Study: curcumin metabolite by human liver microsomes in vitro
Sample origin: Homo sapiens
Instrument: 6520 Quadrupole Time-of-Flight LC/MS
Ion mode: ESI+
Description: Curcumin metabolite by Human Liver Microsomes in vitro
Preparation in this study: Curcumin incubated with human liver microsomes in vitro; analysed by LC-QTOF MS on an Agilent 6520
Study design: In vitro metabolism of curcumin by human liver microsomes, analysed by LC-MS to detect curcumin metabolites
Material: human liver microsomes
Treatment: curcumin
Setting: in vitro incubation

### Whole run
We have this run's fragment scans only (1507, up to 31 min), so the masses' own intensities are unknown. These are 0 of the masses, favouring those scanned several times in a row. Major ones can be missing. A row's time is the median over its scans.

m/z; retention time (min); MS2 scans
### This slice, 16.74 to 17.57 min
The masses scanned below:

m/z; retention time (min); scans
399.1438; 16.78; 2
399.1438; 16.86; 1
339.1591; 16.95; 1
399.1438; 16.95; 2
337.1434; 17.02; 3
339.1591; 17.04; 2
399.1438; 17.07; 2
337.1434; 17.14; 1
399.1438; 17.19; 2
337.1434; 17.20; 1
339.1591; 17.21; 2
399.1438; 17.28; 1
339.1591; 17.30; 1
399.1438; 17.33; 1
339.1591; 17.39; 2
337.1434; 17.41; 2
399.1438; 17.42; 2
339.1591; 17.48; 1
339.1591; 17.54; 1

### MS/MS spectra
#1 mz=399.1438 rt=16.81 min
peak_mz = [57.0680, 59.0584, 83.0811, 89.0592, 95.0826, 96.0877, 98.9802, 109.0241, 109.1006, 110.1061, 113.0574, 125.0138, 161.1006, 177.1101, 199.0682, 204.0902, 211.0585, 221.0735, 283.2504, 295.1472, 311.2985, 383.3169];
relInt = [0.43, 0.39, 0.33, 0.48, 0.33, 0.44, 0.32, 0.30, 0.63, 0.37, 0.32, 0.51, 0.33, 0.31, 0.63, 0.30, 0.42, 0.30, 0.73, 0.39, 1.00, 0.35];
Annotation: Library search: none. No confident formula. By mass alone: 109.1006 C8H13+, 89.0592 C4H9O2+. Commonly read as 89.0592 (polyethylene glycol unit), though other structures fit.

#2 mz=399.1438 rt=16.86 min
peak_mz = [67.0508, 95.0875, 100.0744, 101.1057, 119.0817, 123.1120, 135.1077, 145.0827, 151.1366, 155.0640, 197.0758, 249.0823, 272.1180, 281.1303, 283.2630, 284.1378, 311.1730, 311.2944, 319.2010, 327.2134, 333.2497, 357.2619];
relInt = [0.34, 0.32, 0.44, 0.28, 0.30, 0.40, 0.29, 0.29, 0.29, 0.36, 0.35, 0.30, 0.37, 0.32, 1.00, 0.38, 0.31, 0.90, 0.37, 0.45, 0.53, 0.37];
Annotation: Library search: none. No confident formula.

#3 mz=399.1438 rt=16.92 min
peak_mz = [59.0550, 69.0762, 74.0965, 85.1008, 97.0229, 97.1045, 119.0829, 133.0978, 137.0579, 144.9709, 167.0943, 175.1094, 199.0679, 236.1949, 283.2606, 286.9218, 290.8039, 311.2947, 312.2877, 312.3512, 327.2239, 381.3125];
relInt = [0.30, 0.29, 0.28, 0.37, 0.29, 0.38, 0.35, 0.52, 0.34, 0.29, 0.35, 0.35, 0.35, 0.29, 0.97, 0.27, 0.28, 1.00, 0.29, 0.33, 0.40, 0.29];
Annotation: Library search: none. No confident formula. By mass alone: 85.1008 C6H13+, 74.0965 C4H12N+.

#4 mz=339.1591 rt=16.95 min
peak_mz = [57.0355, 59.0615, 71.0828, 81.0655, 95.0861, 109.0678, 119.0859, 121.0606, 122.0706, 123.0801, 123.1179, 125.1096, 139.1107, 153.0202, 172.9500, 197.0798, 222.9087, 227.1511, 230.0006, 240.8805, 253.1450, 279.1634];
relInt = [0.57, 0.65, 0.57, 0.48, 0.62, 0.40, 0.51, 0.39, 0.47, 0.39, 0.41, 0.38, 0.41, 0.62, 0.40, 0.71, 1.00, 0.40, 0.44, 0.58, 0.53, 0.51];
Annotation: Best ion formula, uncertain: C21H23O4+. Much of the strong signal is not assigned to this ion.

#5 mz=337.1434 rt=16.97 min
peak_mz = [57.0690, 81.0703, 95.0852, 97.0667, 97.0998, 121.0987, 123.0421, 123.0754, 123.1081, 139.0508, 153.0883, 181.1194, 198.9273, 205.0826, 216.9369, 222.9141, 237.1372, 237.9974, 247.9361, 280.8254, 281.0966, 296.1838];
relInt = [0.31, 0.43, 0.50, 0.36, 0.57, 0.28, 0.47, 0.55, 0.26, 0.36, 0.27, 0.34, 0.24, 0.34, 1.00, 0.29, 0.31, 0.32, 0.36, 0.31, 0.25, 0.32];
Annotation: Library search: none. No confident formula. By mass alone: 95.0852 C7H11+, 81.0703 C6H9+, 57.0690 C4H9+.

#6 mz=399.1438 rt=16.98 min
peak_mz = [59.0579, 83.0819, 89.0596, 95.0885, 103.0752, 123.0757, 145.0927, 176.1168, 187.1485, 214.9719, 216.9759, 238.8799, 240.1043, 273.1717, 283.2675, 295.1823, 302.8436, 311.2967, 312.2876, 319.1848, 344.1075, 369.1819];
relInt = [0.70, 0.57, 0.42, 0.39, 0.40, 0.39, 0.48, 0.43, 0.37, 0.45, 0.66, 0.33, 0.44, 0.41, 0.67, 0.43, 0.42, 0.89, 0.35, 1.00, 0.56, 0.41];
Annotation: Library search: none. No confident formula. Neutral losses: SO3 to 319.1848. By mass alone: 89.0596 C4H9O2+. Commonly read as 89.0596 (polyethylene glycol unit), though other structures fit.

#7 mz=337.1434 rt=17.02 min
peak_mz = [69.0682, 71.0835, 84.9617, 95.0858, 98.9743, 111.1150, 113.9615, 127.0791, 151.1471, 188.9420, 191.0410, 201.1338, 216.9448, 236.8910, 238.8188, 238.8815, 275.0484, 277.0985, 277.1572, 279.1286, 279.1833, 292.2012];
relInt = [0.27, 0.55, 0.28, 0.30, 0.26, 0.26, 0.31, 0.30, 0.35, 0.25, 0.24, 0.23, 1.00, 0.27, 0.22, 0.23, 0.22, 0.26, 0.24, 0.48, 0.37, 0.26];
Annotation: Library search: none. No confident formula. By mass alone: 151.1471 C11H19+, 95.0858 C7H11+.

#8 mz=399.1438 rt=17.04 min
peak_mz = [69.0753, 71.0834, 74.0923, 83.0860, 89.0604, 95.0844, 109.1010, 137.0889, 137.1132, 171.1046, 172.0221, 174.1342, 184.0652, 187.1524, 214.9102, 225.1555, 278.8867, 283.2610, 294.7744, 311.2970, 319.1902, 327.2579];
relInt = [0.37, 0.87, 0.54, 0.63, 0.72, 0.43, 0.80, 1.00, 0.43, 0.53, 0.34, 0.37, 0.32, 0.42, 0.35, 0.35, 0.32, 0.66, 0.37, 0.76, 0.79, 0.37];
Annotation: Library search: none. No confident formula. By mass alone: 109.1010 C8H13+, 95.0844 C7H11+, 89.0604 C4H9O2+, 83.0860 C6H11+. Commonly read as 89.0604 (polyethylene glycol unit), though other structures fit.

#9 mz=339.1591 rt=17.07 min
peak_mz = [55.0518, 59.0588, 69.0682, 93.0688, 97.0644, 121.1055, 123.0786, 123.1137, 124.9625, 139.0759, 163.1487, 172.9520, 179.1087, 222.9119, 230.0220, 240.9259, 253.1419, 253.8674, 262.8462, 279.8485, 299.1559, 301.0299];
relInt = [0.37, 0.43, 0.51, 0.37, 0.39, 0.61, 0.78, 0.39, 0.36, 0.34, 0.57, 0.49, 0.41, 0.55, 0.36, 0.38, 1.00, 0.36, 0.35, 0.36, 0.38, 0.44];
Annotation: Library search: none. No confident formula. By mass alone: 139.0759 C8H11O2+, 93.0688 C7H9+.

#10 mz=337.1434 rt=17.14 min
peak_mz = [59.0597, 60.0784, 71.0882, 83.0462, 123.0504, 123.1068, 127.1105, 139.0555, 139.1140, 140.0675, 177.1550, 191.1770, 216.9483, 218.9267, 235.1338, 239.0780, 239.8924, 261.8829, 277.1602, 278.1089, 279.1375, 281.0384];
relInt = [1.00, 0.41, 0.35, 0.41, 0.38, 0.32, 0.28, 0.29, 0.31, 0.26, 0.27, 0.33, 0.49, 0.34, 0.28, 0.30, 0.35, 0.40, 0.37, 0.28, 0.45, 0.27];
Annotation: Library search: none. No confident formula. By mass alone: 59.0597 C2H7N2+.

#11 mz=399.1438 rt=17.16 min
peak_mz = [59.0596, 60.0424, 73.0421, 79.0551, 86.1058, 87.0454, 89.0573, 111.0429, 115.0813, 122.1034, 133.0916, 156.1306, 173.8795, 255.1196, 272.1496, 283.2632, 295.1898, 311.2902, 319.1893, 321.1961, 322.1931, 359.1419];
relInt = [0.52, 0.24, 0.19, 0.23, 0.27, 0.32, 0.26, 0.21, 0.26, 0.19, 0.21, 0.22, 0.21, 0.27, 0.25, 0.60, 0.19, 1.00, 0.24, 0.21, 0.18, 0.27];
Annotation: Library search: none. No confident formula. By mass alone: 59.0596 C2H7N2+.

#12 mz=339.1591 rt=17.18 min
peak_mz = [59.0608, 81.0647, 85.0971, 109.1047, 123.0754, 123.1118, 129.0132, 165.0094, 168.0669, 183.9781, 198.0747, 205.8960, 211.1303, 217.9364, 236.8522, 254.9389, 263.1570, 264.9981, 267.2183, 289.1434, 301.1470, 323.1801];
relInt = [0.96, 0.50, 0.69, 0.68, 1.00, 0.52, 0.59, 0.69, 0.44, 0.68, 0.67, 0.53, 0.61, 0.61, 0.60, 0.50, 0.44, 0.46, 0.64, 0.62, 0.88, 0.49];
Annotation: Best ion formula, uncertain: C21H23O4+. This scan alone may not settle the call. Much of the strong signal is not assigned to this ion.

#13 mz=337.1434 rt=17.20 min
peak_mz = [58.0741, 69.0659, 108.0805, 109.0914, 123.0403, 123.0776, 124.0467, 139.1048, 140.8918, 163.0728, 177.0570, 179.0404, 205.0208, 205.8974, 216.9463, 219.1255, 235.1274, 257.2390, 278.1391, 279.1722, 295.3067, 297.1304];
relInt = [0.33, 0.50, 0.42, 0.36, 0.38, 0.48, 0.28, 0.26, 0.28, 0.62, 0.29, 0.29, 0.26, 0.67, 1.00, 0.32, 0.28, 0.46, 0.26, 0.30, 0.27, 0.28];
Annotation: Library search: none. No confident formula. By mass alone: 108.0805 C7H10N+.

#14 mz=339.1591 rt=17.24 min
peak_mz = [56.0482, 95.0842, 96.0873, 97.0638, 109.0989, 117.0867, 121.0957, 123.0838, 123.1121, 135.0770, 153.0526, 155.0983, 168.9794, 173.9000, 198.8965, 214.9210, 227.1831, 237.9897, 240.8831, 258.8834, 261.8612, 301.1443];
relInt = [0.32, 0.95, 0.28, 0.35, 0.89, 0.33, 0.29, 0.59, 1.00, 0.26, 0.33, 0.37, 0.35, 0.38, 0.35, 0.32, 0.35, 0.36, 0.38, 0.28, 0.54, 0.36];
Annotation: Best ion formula, uncertain: C21H23O4+. This scan alone may not settle the call. Much of the strong signal is not assigned to this ion.

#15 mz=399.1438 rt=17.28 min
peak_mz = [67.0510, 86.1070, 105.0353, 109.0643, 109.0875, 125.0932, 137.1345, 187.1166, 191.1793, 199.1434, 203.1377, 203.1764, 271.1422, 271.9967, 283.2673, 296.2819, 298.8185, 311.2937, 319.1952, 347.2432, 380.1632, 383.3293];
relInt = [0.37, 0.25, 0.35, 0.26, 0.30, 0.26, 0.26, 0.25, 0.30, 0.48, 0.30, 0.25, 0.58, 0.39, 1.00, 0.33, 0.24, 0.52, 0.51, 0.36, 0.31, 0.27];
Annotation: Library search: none. No confident formula.

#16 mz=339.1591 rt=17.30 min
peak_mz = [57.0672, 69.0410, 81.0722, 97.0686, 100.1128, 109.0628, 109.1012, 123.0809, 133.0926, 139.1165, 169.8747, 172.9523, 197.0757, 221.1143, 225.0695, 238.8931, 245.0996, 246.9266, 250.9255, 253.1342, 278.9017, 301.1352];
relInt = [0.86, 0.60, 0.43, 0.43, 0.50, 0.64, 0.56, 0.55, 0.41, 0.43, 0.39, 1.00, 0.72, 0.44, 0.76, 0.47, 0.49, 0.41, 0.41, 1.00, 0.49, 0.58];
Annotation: Best ion formula, uncertain: C21H23O4+. This scan alone may not settle the call. Much of the strong signal is not assigned to this ion.

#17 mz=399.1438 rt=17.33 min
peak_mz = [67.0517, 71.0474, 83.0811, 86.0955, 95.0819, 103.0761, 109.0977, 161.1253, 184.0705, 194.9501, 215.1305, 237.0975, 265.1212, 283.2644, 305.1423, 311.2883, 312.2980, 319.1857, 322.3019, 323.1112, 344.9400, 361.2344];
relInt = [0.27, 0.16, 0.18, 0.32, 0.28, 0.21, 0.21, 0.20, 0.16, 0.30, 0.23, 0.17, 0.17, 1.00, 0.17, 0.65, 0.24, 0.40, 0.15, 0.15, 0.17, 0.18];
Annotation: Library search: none. No confident formula. Neutral losses: SO3 to 319.1857. By mass alone: 86.0955 C5H12N+.

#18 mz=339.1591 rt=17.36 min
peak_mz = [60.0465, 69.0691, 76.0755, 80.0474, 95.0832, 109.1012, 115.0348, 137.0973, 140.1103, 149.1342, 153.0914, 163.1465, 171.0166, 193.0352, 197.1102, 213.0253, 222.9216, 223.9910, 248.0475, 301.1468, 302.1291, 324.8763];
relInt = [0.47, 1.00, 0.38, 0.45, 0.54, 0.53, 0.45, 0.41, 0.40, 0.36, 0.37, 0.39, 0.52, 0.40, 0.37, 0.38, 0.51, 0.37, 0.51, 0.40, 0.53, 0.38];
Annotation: Best ion formula, uncertain: C21H23O4+. Much of the strong signal is not assigned to this ion.

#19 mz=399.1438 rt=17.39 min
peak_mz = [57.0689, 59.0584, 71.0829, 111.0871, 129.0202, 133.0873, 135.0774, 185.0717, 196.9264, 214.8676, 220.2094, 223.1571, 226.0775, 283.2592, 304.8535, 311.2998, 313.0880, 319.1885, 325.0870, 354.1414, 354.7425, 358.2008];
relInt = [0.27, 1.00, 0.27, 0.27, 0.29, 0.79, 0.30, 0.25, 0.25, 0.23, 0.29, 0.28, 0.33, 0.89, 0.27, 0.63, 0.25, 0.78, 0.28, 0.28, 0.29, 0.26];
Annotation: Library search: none. No confident formula. By mass alone: 57.0689 C4H9+.

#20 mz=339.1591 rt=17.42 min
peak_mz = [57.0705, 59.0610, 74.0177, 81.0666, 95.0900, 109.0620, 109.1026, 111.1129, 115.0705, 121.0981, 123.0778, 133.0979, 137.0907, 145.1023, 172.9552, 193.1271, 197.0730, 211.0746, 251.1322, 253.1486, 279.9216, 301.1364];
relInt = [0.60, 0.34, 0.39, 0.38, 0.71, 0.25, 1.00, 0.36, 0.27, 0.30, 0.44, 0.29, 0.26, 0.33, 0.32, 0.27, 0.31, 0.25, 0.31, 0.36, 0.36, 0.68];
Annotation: Best ion formula, uncertain: C21H23O4+. This scan alone may not settle the call. Much of the strong signal is not assigned to this ion.

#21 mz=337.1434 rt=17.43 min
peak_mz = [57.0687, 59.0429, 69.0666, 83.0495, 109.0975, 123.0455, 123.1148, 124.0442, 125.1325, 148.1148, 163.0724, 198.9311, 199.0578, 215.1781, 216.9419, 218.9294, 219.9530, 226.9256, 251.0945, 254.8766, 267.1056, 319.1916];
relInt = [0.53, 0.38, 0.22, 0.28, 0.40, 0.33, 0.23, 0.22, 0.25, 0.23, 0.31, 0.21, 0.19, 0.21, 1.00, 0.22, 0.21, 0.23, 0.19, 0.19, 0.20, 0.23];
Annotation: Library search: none. No confident formula. By mass alone: 125.1325 C9H17+, 83.0495 C5H7O+.

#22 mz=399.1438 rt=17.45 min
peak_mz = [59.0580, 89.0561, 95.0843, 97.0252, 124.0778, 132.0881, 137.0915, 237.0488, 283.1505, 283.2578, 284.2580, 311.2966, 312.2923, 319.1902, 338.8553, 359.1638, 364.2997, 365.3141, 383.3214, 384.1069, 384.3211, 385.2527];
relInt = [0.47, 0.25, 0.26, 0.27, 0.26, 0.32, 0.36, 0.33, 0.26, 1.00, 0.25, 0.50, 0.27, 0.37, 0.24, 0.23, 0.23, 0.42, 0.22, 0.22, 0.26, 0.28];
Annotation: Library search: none. No confident formula.

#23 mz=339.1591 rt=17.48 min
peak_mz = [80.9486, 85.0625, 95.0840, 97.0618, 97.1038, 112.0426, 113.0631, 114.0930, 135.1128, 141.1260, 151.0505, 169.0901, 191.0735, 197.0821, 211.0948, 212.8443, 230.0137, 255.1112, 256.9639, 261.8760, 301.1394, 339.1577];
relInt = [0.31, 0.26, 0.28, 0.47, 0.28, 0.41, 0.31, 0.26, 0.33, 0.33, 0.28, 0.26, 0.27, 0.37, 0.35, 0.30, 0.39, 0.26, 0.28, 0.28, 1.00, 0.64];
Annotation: Best ion formula, uncertain: C21H23O4+. This scan alone may not settle the call. Much of the strong signal is not assigned to this ion.

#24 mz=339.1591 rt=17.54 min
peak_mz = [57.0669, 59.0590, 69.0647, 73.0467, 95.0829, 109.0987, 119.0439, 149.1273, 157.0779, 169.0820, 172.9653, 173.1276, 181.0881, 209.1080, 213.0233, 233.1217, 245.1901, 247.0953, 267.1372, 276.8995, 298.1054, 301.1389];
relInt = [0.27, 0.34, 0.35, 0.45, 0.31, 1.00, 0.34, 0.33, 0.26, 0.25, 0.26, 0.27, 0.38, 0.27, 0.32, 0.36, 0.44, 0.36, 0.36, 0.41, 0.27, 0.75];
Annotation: Best ion formula, uncertain: C21H23O4+. This scan alone may not settle the call. Much of the strong signal is not assigned to this ion.

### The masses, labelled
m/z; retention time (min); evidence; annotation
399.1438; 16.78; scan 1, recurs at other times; no label (perhaps background, or a peak's tail)
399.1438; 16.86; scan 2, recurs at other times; no label (perhaps background, or a peak's tail)
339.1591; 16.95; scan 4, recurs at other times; tentatively C21H23O4+ (the spectrum may be mixed) (perhaps background, or a peak's tail)
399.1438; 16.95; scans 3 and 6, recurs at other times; no label (perhaps background, or a peak's tail)
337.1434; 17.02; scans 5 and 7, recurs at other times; no label (perhaps background, or a peak's tail)
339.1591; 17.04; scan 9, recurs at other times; no label (perhaps background, or a peak's tail)
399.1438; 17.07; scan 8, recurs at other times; no label (perhaps background, or a peak's tail)
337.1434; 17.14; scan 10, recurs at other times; no label (perhaps background, or a peak's tail)
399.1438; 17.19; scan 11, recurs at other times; no label (perhaps background, or a peak's tail)
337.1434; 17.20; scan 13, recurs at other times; no label (perhaps background, or a peak's tail)
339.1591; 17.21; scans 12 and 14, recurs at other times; tentatively C21H23O4+ (the spectrum may be mixed) (perhaps background, or a peak's tail)
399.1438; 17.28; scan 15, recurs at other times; no label (perhaps background, or a peak's tail)
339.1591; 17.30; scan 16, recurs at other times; tentatively C21H23O4+ (the spectrum may be mixed) (perhaps background, or a peak's tail)
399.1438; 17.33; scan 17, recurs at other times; no label (perhaps background, or a peak's tail)
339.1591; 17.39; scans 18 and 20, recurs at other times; tentatively C21H23O4+ (the spectrum may be mixed) (perhaps background, or a peak's tail)
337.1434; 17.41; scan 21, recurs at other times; no label (perhaps background, or a peak's tail)
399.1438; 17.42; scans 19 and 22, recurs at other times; no label (perhaps background, or a peak's tail)
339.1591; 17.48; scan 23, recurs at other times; tentatively C21H23O4+ (the spectrum may be mixed) (perhaps background, or a peak's tail)
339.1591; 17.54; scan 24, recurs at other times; tentatively C21H23O4+ (the spectrum may be mixed) (perhaps background, or a peak's tail)